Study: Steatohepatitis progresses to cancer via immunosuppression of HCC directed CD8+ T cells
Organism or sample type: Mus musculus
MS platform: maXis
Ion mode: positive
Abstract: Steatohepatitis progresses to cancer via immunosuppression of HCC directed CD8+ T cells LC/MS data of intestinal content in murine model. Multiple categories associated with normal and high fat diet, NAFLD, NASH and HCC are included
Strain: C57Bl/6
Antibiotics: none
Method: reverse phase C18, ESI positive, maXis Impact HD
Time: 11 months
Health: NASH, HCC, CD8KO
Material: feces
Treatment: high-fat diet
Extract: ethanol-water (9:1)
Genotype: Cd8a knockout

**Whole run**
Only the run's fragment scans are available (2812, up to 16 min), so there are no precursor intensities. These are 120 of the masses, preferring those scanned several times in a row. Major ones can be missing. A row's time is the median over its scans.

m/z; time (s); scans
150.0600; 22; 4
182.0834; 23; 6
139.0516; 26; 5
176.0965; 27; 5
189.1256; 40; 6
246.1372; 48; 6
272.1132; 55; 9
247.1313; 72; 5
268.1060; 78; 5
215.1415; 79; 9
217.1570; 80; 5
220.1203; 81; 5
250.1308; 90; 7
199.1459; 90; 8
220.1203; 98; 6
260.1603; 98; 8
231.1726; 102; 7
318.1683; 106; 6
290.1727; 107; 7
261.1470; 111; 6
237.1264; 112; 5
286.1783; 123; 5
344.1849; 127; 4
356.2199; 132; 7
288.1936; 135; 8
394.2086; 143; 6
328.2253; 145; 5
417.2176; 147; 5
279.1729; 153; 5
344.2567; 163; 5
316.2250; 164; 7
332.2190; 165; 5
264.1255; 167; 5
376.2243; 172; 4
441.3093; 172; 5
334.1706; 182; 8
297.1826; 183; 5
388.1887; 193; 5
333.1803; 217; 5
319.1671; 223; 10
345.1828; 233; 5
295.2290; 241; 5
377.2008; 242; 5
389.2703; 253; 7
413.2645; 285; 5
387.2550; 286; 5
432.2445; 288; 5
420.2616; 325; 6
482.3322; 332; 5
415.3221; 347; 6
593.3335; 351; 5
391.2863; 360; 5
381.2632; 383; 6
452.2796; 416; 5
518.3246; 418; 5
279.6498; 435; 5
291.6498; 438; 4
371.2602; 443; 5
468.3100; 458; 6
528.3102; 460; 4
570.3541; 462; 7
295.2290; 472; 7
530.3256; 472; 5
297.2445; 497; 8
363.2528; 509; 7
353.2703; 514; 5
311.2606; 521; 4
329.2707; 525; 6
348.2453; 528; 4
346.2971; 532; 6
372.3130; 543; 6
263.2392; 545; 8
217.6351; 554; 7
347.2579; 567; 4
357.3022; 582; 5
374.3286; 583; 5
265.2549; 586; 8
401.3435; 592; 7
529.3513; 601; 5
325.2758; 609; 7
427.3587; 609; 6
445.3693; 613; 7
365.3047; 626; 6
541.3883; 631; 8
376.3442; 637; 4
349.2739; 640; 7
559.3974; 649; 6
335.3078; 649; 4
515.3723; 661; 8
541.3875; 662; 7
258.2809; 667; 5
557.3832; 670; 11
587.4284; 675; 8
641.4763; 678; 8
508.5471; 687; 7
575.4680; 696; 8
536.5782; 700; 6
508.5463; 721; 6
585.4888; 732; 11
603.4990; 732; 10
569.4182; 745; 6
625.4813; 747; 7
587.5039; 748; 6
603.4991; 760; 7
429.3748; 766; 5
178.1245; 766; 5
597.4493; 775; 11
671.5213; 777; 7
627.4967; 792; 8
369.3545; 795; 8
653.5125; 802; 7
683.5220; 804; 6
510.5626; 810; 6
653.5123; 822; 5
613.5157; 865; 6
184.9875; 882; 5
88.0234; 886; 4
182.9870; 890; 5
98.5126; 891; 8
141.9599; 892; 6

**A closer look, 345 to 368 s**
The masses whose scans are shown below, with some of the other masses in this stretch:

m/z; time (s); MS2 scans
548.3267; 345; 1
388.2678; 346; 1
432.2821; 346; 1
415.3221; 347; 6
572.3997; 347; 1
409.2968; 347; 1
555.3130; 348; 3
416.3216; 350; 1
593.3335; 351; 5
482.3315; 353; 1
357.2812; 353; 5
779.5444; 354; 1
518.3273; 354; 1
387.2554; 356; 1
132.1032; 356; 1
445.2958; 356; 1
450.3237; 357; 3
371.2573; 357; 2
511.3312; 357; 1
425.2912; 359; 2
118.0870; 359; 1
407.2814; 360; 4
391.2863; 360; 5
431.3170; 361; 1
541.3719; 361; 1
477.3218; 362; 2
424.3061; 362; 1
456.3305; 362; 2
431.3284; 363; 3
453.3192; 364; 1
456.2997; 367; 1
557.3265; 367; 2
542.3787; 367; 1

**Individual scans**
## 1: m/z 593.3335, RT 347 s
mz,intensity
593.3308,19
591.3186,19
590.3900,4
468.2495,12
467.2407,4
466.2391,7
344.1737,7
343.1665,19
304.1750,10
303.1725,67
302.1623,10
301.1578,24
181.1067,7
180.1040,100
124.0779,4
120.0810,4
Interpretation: C33H45N4O6+; most likely C33H44N4O6 as [M+H]+. No structure assigned. Likely class: Tetrapyrroles and derivatives.
Assigned peaks:
120.0810: C8H10N+
124.0779: C7H10NO+
180.1040: C10H14NO2+
303.1725: C17H23N2O3+
467.2407: C30H31N2O3+
468.2495: C26H34N3O5+
Chance of each structure for C33H44N4O6 [M+H]+:
Urobilinogen, CCC1=C(C)C(Cc2[nH]c(Cc3[nH]c(CC4NC(=O)C(C)=C4CC)c(C)c3CCC(=O)O)c(CCC(=O)O)c2C)NC1=O 0.47
CCC1=C(C)C(Cc2[nH]c(Cc3[nH]c(CC4NC(=O)C(CC)=C4C)c(C)c3CCC(=O)O)c(CCC(=O)O)c2C)NC1=O 0.14
other 0.39

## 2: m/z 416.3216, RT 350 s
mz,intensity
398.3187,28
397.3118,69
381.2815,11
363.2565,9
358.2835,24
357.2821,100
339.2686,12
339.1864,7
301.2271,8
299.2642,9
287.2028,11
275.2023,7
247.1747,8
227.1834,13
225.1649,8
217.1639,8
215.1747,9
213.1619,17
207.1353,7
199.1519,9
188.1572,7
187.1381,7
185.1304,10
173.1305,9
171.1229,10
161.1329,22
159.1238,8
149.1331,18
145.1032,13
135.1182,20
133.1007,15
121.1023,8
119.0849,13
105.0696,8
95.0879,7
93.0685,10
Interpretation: Composition C26H42NO3+; not identified further. Likely class: Steroids and steroid derivatives. A better scan would help confirm this.
Assigned peaks:
95.0879: C7H11+
105.0696: C8H9+
119.0849: C9H11+
121.1023: C9H13+
133.1007: C10H13+
135.1182: C10H15+
145.1032: C11H13+
149.1331: C11H17+
161.1329: C12H17+
199.1519: C15H19+
225.1649: C17H21+
227.1834: C17H23+
275.2023: C18H27O2+
287.2028: C19H27O2+
339.2686: C24H35O+ (C2H7NO2 lost)
357.2821: C24H37O2+ (C2H5NO lost)
381.2815: C26H37O2+ (H2O + NH3 lost)

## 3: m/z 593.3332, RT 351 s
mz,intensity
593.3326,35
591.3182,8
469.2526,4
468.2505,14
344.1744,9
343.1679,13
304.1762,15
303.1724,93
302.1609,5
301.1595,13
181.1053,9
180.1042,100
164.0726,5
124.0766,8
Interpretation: C33H45N4O6+; most likely C33H44N4O6 as [M+H]+. No structure assigned. Likely class: Tetrapyrroles and derivatives.
Assigned peaks:
124.0766: C7H10NO+
164.0726: C9H10NO2+
180.1042: C10H14NO2+
303.1724: C17H23N2O3+
468.2505: C26H34N3O5+
593.3326: precursor
Chance of each structure for C33H44N4O6 [M+H]+:
Urobilinogen, CCC1=C(C)C(Cc2[nH]c(Cc3[nH]c(CC4NC(=O)C(C)=C4CC)c(C)c3CCC(=O)O)c(CCC(=O)O)c2C)NC1=O 0.47
CCC1=C(C)C(Cc2[nH]c(Cc3[nH]c(CC4NC(=O)C(CC)=C4C)c(C)c3CCC(=O)O)c(CCC(=O)O)c2C)NC1=O 0.14
other 0.39

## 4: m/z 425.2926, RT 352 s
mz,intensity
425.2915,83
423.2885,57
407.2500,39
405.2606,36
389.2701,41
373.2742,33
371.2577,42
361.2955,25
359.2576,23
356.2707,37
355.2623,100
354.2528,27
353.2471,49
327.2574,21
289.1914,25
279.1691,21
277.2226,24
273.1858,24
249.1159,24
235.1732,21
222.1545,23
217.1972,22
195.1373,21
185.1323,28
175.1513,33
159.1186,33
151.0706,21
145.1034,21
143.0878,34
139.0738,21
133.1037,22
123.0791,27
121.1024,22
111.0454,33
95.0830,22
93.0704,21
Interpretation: Composition C24H41O6+; not identified further. A better scan would help confirm this.

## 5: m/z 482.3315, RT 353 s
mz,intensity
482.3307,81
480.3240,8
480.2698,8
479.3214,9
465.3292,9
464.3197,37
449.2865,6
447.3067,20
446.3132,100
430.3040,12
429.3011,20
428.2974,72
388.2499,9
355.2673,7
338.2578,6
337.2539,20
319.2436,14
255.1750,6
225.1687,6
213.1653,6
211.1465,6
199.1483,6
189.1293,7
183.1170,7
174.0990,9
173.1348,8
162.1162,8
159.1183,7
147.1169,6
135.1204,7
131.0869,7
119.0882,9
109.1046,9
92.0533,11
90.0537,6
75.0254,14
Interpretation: Tentatively CSCCNC(=O)CCC(C)C1CCC2C3C(O)CC4CC(O)CCC4(C)C3CC(O)C12C or a related isomer (C27H47NO4S, [M+H]+).
Assigned peaks:
92.0533: C3H10NS+
131.0869: C10H11+
147.1169: C11H15+
159.1183: C12H15+
173.1348: C13H17+
183.1170: C14H15+
189.1293: C13H17O+
199.1483: C15H19+
213.1653: C16H21+
225.1687: C14H25S+
255.1750: C18H23O+
319.2436: C24H31+
337.2539: C24H33O+
446.3132: C27H44NO2S+ (2 H2O lost)
464.3197: C27H46NO3S+ (H2O lost)
482.3307: precursor
Chance of each structure for C27H47NO4S [M+H]+:
CSCCNC(=O)CCC(C)C1CCC2C3C(O)CC4CC(O)CCC4(C)C3CC(O)C12C 0.41
CSCCNC(=O)CCC(C)C1CCC2C3C(O)C(O)C4CC(O)CCC4(C)C3CCC12C 0.12
other 0.47

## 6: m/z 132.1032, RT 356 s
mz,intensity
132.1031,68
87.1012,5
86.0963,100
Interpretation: C6H14NO2+; most likely C6H13NO2 as [M+H]+. No structure assigned.
Assigned peaks:
86.0963: C5H12N+ (CH2O2 lost)
132.1031: precursor
Chance of each structure for C6H13NO2 [M+H]+:
Leucine, CC(C)CC(N)C(=O)O 0.30
other 0.70

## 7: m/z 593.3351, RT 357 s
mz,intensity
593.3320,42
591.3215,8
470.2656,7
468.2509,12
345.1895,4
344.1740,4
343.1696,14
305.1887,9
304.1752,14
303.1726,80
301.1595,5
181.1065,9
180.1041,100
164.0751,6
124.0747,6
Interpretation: Tentatively Urobilinogen, CCC1=C(C)C(Cc2[nH]c(Cc3[nH]c(CC4NC(=O)C(C)=C4CC)c(C)c3CCC(=O)O)c(CCC(=O)O)c2C)NC1=O (C33H44N4O6, [M+H]+).
Assigned peaks:
180.1041: C10H14NO2+
303.1726: C17H23N2O3+
305.1887: C17H25N2O3+
345.1895: C24H25O2+
468.2509: C26H34N3O5+
470.2656: C26H36N3O5+
593.3320: precursor
Chance of each structure for C33H44N4O6 [M+H]+:
Urobilinogen, CCC1=C(C)C(Cc2[nH]c(Cc3[nH]c(CC4NC(=O)C(C)=C4CC)c(C)c3CCC(=O)O)c(CCC(=O)O)c2C)NC1=O 0.62
CCC1=C(C)C(Cc2[nH]c(Cc3[nH]c(CC4NC(=O)C(CC)=C4C)c(C)c3CCC(=O)O)c(CCC(=O)O)c2C)NC1=O 0.06
other 0.32

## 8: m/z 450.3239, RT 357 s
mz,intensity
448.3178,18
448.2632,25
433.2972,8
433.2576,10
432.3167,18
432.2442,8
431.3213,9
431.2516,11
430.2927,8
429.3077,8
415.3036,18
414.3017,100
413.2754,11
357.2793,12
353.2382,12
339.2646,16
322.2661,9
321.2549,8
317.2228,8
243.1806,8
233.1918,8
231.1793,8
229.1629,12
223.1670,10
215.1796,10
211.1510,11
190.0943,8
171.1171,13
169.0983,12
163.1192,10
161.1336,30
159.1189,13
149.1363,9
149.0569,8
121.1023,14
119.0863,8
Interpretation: C26H44NO5+; most likely C26H43NO5 as [M+H]+. No structure assigned. Likely class: Steroids and steroid derivatives.
Assigned peaks:
119.0863: C9H11+
121.1023: C9H13+
159.1189: C12H15+
161.1336: C12H17+
171.1171: C13H15+
211.1510: C16H19+
215.1796: C16H23+
229.1629: C16H21O+
233.1918: C16H25O+
357.2793: C24H37O2+ (C2H7NO3 lost)
414.3017: C26H40NO3+ (2 H2O lost)
432.3167: C26H42NO4+ (H2O lost)
433.2972: C26H41O5+ (NH3 lost)

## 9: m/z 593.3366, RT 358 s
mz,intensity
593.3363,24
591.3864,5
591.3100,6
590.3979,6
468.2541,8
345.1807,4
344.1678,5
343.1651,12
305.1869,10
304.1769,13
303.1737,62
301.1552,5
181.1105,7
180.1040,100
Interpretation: Tentatively Urobilinogen, CCC1=C(C)C(Cc2[nH]c(Cc3[nH]c(CC4NC(=O)C(C)=C4CC)c(C)c3CCC(=O)O)c(CCC(=O)O)c2C)NC1=O (C33H44N4O6, [M+H]+). Likely class: Tetrapyrroles and derivatives.
Assigned peaks:
180.1040: C10H14NO2+
593.3363: precursor
Chance of each structure for C33H44N4O6 [M+H]+:
Urobilinogen, CCC1=C(C)C(Cc2[nH]c(Cc3[nH]c(CC4NC(=O)C(C)=C4CC)c(C)c3CCC(=O)O)c(CCC(=O)O)c2C)NC1=O 0.62
CCC1=C(C)C(Cc2[nH]c(Cc3[nH]c(CC4NC(=O)C(CC)=C4C)c(C)c3CCC(=O)O)c(CCC(=O)O)c2C)NC1=O 0.06
other 0.32

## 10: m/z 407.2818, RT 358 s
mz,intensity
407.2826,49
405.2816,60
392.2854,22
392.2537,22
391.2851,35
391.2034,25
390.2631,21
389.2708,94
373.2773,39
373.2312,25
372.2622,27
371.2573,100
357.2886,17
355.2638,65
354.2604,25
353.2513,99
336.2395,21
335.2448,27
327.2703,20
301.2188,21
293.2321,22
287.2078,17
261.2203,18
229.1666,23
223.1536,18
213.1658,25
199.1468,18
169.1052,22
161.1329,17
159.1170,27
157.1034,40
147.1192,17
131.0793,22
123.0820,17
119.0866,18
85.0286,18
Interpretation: Composition C24H39O5+; not identified further. Likely class: Steroids and steroid derivatives.
Assigned peaks:
85.0286: C4H5O2+
119.0866: C9H11+
123.0820: C8H11O+
147.1192: C11H15+
157.1034: C12H13+
159.1170: C12H15+
161.1329: C12H17+
213.1658: C16H21+
223.1536: C10H23O5+
261.2203: C18H29O+
301.2188: C20H29O2+
327.2703: C23H35O+ (CH4O4 lost)
353.2513: C24H33O2+ (3 H2O lost)
371.2573: C24H35O3+ (2 H2O lost)
389.2708: C24H37O4+ (H2O lost)
407.2826: precursor

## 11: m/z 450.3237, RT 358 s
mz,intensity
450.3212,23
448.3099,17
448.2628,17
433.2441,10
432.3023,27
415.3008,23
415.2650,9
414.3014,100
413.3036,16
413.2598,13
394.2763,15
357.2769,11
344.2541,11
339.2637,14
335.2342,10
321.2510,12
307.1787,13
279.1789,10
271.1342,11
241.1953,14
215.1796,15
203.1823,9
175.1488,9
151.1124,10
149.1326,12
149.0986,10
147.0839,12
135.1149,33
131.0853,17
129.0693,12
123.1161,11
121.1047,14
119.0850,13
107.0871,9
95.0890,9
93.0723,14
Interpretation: Best ion formula, uncertain: C26H44NO5+.

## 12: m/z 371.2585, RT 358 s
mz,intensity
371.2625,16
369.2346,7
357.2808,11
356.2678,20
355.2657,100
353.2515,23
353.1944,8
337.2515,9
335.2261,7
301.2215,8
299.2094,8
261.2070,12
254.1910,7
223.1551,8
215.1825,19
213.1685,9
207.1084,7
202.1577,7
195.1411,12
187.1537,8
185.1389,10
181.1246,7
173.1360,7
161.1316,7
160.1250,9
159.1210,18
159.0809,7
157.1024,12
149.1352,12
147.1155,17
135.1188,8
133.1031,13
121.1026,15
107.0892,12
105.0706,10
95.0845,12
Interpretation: Best ion formula, uncertain: C24H35O3+. A better scan would help confirm this.

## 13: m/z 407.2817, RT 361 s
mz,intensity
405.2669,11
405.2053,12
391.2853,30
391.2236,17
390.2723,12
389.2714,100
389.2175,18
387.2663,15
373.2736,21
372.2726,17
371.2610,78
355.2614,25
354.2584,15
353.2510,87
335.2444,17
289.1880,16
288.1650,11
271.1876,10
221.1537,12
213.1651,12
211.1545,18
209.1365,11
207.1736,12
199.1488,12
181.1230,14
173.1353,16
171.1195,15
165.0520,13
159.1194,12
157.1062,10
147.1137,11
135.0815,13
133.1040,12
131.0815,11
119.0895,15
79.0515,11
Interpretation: Composition C24H39O5+; not identified further. Likely class: Steroids and steroid derivatives.
Assigned peaks:
133.1040: C10H13+
135.0815: C9H11O+
159.1194: C12H15+
171.1195: C13H15+
173.1353: C13H17+
181.1230: C11H17O2+
199.1488: C15H19+
207.1736: C14H23O+
209.1365: C16H17+
213.1651: C16H21+
221.1537: C14H21O2+
353.2510: C24H33O2+ (3 H2O lost)
371.2610: C24H35O3+ (2 H2O lost)
389.2714: C24H37O4+ (H2O lost)

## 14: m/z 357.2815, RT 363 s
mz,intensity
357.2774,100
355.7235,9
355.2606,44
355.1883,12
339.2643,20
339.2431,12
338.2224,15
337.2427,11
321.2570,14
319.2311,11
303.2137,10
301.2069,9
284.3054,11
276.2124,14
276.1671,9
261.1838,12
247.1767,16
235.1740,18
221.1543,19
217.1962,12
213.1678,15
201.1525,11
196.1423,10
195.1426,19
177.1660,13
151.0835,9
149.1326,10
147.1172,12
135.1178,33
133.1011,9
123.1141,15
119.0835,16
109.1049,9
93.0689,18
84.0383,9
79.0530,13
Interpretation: Best ion formula, uncertain: C24H37O2+.

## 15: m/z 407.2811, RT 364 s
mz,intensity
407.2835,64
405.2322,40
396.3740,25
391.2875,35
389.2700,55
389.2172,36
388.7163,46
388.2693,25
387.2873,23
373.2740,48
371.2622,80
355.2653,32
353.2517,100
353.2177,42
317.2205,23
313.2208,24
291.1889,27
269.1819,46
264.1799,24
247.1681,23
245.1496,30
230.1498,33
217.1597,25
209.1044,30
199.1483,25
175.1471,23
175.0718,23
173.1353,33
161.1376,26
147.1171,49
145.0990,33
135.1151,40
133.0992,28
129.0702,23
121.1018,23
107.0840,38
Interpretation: Composition C24H39O5+; not identified further.

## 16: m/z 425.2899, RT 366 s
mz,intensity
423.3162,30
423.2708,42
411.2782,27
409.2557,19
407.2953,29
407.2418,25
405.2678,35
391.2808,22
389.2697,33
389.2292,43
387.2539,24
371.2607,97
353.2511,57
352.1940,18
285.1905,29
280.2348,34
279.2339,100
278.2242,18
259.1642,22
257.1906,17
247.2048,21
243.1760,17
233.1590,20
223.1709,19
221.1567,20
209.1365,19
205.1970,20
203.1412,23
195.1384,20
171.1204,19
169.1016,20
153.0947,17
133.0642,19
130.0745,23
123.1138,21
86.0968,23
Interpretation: Precursor loses 2 H2O to 389.2697, 3 H2O to 371.2607, C6H10O4 to 279.2339. Fragments with one fitting formula: 86.0968 C5H12N+. Commonly read as 86.0968 (leucine or isoleucine immonium), though other structures fit.

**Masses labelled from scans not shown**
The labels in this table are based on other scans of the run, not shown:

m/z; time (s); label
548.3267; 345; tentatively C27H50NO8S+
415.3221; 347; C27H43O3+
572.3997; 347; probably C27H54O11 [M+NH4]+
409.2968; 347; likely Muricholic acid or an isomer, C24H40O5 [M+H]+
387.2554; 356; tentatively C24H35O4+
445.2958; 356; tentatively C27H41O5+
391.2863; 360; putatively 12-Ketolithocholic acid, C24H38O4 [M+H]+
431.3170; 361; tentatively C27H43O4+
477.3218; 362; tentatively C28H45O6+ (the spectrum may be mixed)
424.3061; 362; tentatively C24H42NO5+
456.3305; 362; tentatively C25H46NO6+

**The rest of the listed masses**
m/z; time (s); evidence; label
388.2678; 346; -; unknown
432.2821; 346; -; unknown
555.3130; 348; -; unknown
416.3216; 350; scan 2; probably C26H42NO3+
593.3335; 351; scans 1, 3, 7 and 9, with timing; tentatively Urobilinogen, C33H44N4O6 [M+H]+, though it may just be [M+K]+ of the molecule that gives 572.3997 (C27H54O11)
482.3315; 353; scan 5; tentatively CSCCNC(=O)CCC(C)C1CCC2C3C(O)CC4CC(O)CCC4(C)C3CC(O)C12C or an isomer, C27H47NO4S [M+H]+
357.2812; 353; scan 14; tentatively C24H37O2+
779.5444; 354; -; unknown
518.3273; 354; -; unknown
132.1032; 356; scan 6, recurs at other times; probably C6H13NO2 [M+H]+ (perhaps background, or a peak's tail)
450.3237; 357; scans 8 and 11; probably C26H43NO5 [M+H]+
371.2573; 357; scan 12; tentatively C24H35O3+
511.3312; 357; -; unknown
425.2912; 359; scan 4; probably C24H41O6+
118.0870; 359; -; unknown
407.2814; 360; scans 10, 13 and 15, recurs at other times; C24H39O5+ (perhaps background, or a peak's tail)
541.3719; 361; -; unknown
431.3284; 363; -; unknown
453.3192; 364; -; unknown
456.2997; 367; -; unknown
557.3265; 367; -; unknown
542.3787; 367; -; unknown